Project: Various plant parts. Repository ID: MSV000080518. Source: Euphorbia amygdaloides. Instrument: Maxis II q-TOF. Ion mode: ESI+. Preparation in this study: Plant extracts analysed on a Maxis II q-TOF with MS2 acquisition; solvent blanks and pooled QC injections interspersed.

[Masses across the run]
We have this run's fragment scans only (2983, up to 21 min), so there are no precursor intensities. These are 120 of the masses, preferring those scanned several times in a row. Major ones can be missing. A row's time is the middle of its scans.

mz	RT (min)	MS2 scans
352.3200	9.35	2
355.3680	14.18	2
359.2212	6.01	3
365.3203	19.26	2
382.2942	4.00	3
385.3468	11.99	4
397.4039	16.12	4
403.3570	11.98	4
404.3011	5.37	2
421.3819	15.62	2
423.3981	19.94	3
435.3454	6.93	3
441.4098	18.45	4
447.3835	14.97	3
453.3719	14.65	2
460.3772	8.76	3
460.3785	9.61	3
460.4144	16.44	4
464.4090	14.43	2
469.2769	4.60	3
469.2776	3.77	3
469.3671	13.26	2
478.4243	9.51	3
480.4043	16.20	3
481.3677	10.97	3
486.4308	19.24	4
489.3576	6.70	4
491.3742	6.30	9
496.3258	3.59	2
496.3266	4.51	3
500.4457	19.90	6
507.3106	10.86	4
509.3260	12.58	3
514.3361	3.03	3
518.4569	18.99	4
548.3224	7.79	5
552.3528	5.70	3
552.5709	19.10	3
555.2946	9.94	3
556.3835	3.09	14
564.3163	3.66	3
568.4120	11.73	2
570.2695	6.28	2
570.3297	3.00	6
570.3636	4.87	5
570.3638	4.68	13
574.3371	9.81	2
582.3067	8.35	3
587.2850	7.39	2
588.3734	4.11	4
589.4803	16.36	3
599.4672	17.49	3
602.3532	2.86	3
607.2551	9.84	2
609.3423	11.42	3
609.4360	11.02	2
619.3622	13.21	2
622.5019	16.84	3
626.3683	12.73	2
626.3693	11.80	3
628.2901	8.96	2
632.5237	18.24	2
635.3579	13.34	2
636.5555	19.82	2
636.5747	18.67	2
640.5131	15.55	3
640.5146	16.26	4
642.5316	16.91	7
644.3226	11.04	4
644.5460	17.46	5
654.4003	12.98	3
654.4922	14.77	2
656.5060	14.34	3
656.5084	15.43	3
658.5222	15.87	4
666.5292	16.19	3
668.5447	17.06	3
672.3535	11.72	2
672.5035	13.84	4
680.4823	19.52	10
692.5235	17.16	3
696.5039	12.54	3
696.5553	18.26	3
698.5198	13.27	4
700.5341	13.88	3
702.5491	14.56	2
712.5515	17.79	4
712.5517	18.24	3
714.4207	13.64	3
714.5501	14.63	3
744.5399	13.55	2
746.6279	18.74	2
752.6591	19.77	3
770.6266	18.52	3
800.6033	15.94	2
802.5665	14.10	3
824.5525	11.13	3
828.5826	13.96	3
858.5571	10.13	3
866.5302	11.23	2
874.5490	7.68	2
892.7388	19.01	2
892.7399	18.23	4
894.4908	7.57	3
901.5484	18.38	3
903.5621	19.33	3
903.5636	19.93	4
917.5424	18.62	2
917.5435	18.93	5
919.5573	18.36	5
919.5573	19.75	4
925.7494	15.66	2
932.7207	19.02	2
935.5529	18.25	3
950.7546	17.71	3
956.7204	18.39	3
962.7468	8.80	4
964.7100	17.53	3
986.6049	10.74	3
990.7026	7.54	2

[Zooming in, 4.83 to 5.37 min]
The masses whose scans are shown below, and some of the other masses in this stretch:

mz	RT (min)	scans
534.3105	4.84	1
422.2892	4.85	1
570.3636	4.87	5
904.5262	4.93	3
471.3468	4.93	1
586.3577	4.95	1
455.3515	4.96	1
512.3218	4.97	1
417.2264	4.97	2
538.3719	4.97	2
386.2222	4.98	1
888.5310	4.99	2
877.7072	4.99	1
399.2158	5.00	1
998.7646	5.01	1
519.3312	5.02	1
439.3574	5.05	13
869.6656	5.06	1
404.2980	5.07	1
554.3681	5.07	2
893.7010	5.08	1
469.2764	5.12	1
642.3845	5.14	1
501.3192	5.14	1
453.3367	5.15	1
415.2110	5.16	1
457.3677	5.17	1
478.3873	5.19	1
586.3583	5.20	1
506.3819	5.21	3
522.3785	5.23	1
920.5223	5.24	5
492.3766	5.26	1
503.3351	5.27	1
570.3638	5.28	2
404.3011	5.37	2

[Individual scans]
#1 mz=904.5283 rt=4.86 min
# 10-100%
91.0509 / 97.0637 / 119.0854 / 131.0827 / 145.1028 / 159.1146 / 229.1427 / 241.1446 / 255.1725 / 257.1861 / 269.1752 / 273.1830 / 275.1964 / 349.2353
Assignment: Ion formula probably C45H78NO17+. A better scan would help confirm this. (p = 0.78).
Fragment ions:
  m/z 349.2353 C21H33O4+
  m/z 273.1830 C18H25O2+
  m/z 269.1752 C18H23NO+•
  m/z 255.1725 C18H23O+
  m/z 241.1446 C16H19NO+•
  m/z 229.1427 C12H21O4+
  m/z 119.0854 C9H11+
  m/z 97.0637 C6H9O+

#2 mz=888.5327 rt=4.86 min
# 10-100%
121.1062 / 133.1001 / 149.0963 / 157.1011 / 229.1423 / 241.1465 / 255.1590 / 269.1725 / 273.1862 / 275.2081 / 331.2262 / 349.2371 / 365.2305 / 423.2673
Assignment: No confident formula. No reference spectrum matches.

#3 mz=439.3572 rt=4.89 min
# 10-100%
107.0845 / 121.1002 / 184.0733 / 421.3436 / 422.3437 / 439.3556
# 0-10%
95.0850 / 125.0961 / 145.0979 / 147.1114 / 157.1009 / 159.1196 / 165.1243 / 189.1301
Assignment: Mass differences fit H2O to 421.3436. Fragments with one fitting formula: 157.1009 C12H13+, 147.1114 C6H15N2O2+, 125.0961 C8H13O+, 107.0845 C8H11+, 95.0850 C7H11+. No confident formula. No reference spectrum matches.

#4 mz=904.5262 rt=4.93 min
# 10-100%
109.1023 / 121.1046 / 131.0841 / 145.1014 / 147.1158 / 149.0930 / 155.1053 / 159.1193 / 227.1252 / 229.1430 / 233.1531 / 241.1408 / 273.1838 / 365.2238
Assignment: Ion formula probably C45H78NO17+.

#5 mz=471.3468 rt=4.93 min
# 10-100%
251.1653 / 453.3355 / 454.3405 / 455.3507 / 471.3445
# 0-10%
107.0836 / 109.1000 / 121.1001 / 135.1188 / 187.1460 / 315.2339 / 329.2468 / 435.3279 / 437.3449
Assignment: Composition C30H47O4+; not identified further.

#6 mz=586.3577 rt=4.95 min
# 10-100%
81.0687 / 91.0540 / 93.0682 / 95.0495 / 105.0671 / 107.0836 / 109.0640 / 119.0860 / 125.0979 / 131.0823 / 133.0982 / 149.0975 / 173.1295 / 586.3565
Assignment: Fragments with one fitting formula: 109.0640 C7H9O+, 91.0540 C7H7+, 81.0687 C6H9+. Commonly read as 91.0540 (benzyl or tropylium), though other structures fit. No confident formula. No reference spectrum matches.

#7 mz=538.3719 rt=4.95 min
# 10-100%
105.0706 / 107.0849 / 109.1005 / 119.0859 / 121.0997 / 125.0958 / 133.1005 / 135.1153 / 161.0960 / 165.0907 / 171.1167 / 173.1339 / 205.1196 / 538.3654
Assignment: Ion formula probably C30H52NO7+.

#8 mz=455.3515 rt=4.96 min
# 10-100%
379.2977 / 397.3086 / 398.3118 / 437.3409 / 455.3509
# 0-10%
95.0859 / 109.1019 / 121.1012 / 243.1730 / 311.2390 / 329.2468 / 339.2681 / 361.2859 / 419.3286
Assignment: Composition C30H47O3+; not identified further. (p = 1.00).
Fragment ions:
  m/z 455.3509 C30H47O3+ (precursor)
  m/z 437.3409 C30H45O2+ (H2O lost)
  m/z 419.3286 C30H43O+ (2 H2O lost)
  m/z 397.3086 C27H41O2+ (C3H6O lost)
  m/z 379.2977 C27H39O+ (C3H8O2 lost)
  m/z 361.2859 C27H37+
  m/z 329.2468 C22H33O2+ (C8H14O lost)
  m/z 243.1730 C17H23O+
  m/z 95.0859 C7H11+

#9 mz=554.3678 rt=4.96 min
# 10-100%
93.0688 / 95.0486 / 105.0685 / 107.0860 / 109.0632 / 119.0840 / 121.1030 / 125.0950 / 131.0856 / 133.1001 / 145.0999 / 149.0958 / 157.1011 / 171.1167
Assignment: C30H52NO8+; most likely C30H48O8 as [M+NH4]+. No structure assigned. (p = 0.97).
Fragment ions:
  m/z 171.1167 C13H15+
  m/z 157.1011 C12H13+
  m/z 149.0958 C10H13O+
  m/z 145.0999 C11H13+
  m/z 131.0856 C10H11+
  m/z 125.0950 C8H13O+
  m/z 119.0840 C9H11+
  m/z 109.0632 C7H9O+
  m/z 105.0685 C8H9+
  m/z 95.0486 C6H7O+
  m/z 93.0688 C7H9+
Chance of each structure for C30H48O8 [M+NH4]+:
  Pladienolide B, CCC(O)C(C)C1OC1CC(C)C=CC=C(C)C1OC(=O)CC(O)CCC(C)(O)C(OC(C)=O)C=CC1C, p=17%
  something else, p=83%

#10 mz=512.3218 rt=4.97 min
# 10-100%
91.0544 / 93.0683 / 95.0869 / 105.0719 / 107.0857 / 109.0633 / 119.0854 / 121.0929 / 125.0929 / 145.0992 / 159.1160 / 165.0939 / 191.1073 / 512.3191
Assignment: Ion formula probably C27H46NO8+.

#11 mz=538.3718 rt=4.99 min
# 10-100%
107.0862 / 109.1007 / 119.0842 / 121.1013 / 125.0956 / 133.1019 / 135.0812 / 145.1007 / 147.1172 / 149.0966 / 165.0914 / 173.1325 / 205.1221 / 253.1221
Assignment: Ion formula probably C30H52NO7+. (p = 0.59).
Fragment ions:
  m/z 253.1221 C17H17O2+
  m/z 205.1221 C13H17O2+
  m/z 173.1325 C13H17+
  m/z 145.1007 C11H13+
  m/z 125.0956 C8H13O+
  m/z 119.0842 C9H11+
  m/z 109.1007 C8H13+

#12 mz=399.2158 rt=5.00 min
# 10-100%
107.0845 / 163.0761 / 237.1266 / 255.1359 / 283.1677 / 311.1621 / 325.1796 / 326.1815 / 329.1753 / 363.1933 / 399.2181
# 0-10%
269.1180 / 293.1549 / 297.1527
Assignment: Composition C24H31O5+; not identified further. (p = 0.98).
Fragment ions:
  m/z 399.2181 C24H31O5+ (precursor)
  m/z 363.1933 C24H27O3+ (2 H2O lost)
  m/z 325.1796 C21H25O3+ (C3H6O2 lost)
  m/z 311.1621 C20H23O3+ (C4H8O2 lost)
  m/z 283.1677 C19H23O2+ (C5H8O3 lost)
  m/z 255.1359 C17H19O2+ (C7H12O3 lost)
  m/z 237.1266 C17H17O+ (C7H14O4 lost)
  m/z 107.0845 C8H11+

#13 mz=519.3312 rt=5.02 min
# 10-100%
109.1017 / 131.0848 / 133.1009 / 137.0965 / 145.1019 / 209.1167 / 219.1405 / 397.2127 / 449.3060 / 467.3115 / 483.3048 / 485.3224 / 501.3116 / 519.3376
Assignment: Fragments with one fitting formula: 131.0848 C10H11+. No confident formula. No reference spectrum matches.

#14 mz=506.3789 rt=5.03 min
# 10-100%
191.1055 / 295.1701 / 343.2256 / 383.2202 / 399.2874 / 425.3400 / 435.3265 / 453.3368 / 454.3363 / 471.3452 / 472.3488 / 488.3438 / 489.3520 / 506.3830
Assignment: Mass differences fit NH3 to 489.3520. No confident formula. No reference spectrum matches.

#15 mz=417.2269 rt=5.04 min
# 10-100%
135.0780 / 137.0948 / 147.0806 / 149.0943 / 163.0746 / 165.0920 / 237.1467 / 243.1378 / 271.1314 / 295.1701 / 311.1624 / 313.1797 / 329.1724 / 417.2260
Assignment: Ion formula probably C24H33O6+. Another ion of the same compound would help confirm this. (p = 0.88).
Fragment ions:
  m/z 417.2260 C24H33O6+ (precursor)
  m/z 329.1724 C20H25O4+ (C4H8O2 lost)
  m/z 311.1624 C20H23O3+ (C4H10O3 lost)
  m/z 271.1314 C17H19O3+ (C7H14O3 lost)
  m/z 237.1467 C14H21O3+ (C10H12O3 lost)
  m/z 163.0746 C10H11O2+
  m/z 149.0943 C10H13O+
  m/z 147.0806 C10H11O+
  m/z 137.0948 C9H13O+

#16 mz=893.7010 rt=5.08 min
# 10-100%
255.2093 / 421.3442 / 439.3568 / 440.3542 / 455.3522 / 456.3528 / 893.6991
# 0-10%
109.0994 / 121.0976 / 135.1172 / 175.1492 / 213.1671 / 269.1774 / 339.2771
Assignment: No confident formula. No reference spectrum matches.

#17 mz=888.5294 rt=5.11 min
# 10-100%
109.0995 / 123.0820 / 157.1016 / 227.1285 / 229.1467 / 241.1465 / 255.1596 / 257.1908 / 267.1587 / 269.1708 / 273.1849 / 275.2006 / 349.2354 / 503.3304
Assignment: No confident formula. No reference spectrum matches.

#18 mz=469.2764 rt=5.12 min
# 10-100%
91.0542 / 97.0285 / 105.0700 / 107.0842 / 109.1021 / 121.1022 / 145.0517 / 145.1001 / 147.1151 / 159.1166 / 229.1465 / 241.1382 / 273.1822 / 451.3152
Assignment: Fragments with one fitting formula: 159.1166 C12H15+, 145.1001 C11H13+, 107.0842 C8H11+, 105.0700 C8H9+, 97.0285 C5H5O2+, 91.0542 C7H7+. Commonly read as 91.0542 (benzyl or tropylium), though other structures fit. No confident formula. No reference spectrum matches.

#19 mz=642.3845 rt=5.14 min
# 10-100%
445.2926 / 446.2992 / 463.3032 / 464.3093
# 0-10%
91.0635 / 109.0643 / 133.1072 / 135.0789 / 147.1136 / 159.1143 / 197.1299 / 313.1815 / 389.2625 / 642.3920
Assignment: C33H56NO11+; most likely C33H52O11 as [M+NH4]+. No structure assigned. (p = 0.81).
Fragment ions:
  m/z 463.3032 C27H43O6+ (C6H13NO5 lost)
  m/z 446.2992 C27H42O5+•
  m/z 445.2926 C27H41O5+ (C6H15NO6 lost)
  m/z 135.0789 C9H11O+
  m/z 109.0643 C7H9O+

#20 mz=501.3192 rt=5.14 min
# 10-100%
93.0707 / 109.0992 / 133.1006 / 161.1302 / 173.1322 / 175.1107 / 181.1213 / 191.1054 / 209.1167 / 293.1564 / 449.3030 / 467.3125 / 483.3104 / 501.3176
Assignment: Ion formula probably C30H45O6+.

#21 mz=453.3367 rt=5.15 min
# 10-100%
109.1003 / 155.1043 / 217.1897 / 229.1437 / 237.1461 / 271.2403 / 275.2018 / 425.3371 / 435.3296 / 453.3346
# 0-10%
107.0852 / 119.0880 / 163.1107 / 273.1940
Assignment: Ion formula probably C30H45O3+.

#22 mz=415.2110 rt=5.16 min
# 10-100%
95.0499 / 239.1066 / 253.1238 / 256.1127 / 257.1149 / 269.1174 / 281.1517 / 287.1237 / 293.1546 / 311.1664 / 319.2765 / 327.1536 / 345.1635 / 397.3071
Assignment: Composition C24H31O6+; not identified further. A better scan would help confirm this.

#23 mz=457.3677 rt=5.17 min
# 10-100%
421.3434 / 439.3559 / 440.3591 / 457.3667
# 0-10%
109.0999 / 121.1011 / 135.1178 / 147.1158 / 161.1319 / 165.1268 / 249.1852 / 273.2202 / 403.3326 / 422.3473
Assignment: C30H49O3+; most likely C30H48O3 as [M+H]+. No structure assigned. (p = 0.89).
Fragment ions:
  m/z 457.3667 C30H49O3+ (precursor)
  m/z 439.3559 C30H47O2+ (H2O lost)
  m/z 421.3434 C30H45O+ (2 H2O lost)
  m/z 403.3326 C30H43+ (3 H2O lost)
  m/z 273.2202 C19H29O+ (C11H20O2 lost)
  m/z 165.1268 C11H17O+
  m/z 147.1158 C11H15+
  m/z 109.0999 C8H13+

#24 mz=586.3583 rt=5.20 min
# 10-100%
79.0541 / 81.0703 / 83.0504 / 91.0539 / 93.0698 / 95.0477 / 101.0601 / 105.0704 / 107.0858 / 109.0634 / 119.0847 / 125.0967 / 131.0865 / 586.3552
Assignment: C30H52NO10+; most likely C30H48O10 as [M+NH4]+. No structure assigned. A better scan would help confirm this. (p = 0.88).
Fragment ions:
  m/z 586.3552 C30H52NO10+ (precursor)
  m/z 119.0847 C9H11+
  m/z 109.0634 C7H9O+
  m/z 107.0858 C8H11+
  m/z 101.0601 C5H9O2+
  m/z 95.0477 C6H7O+
  m/z 93.0698 C7H9+
  m/z 91.0539 C7H7+
  m/z 81.0703 C6H9+
  m/z 79.0541 C6H7+

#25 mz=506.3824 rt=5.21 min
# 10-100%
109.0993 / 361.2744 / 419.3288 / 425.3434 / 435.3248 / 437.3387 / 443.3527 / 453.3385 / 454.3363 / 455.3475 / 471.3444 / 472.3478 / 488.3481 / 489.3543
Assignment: Ion formula probably C30H52NO5+.

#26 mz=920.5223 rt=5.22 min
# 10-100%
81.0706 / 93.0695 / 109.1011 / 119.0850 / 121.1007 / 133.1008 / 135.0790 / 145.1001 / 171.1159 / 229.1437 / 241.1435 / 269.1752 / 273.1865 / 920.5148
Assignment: Fragments with one fitting formula: 171.1159 C13H15+, 145.1001 C11H13+, 119.0850 C9H11+, 109.1011 C8H13+, 93.0695 C7H9+. No confident formula. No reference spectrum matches.

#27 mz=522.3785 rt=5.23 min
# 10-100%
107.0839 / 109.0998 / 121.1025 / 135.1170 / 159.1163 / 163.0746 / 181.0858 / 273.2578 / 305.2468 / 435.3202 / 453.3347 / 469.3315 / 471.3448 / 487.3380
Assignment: Composition C30H52NO6+; not identified further. A better scan would help confirm this.

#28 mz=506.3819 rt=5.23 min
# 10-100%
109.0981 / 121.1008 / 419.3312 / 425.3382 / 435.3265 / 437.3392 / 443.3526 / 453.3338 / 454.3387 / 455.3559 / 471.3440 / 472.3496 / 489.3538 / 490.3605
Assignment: Ion formula probably C30H52NO5+. (p = 0.75).
Fragment ions:
  m/z 490.3605 C30H50O5+•
  m/z 489.3538 C30H49O5+ (NH3 lost)
  m/z 471.3440 C30H47O4+ (H2O + NH3 lost)
  m/z 453.3338 C30H45O3+ (2 H2O + NH3 lost)
  m/z 425.3382 C29H45O2+

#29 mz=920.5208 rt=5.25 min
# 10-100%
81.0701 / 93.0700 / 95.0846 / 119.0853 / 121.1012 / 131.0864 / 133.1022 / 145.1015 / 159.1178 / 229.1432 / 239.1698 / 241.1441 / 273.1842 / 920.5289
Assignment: Fragments with one fitting formula: 119.0853 C9H11+, 95.0846 C7H11+, 93.0700 C7H9+, 81.0701 C6H9+. No confident formula. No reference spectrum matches.

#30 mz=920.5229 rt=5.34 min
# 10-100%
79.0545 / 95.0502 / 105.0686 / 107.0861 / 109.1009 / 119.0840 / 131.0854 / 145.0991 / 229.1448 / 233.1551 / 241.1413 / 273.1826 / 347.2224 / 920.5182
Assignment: Fragments with one fitting formula: 131.0854 C10H11+, 109.1009 C8H13+, 105.0686 C8H9+, 79.0545 C6H7+. No confident formula. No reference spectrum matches.

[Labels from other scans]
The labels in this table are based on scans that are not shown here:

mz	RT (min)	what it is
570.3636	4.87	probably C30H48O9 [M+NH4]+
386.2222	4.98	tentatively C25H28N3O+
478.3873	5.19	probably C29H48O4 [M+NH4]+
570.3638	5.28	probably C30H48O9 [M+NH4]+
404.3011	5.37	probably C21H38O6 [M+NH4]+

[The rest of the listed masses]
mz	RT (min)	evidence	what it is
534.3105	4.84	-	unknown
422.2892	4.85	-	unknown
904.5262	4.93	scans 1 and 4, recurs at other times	tentatively C45H78NO17+ (perhaps background, or a peak's tail)
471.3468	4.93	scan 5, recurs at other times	probably C30H47O4+ (perhaps background, or a peak's tail)
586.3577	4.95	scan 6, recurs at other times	unknown (perhaps background, or a peak's tail)
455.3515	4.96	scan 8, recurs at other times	C30H47O3+ (perhaps background, or a peak's tail)
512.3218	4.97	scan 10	tentatively C27H46NO8+
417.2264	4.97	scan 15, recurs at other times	tentatively C24H33O6+ (perhaps background, or a peak's tail)
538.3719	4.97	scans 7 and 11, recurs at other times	tentatively C30H52NO7+ (perhaps background, or a peak's tail)
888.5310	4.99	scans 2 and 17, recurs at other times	unknown (perhaps background, or a peak's tail)
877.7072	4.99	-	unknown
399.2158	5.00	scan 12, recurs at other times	C24H31O5+ (perhaps background, or a peak's tail)
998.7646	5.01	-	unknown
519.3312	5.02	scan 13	unknown
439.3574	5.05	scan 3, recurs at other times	unknown (perhaps background, or a peak's tail)
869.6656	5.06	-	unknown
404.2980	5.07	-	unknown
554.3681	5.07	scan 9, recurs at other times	probably C30H48O8 [M+NH4]+ (perhaps background, or a peak's tail)
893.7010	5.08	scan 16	unknown
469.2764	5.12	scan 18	unknown
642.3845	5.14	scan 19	probably C33H52O11 [M+NH4]+
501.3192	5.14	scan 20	tentatively C30H45O6+
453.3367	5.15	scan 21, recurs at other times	tentatively C30H45O3+ (perhaps background, or a peak's tail)
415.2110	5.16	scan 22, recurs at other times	probably C24H31O6+ (perhaps background, or a peak's tail)
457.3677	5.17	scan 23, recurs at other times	probably C30H48O3 [M+H]+ (perhaps background, or a peak's tail)
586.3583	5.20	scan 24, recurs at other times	probably C30H48O10 [M+NH4]+ (perhaps background, or a peak's tail)
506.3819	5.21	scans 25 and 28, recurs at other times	tentatively C30H52NO5+ (perhaps background, or a peak's tail)
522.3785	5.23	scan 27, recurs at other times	probably C30H52NO6+ (perhaps background, or a peak's tail)
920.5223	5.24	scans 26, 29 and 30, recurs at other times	unknown (perhaps background, or a peak's tail)
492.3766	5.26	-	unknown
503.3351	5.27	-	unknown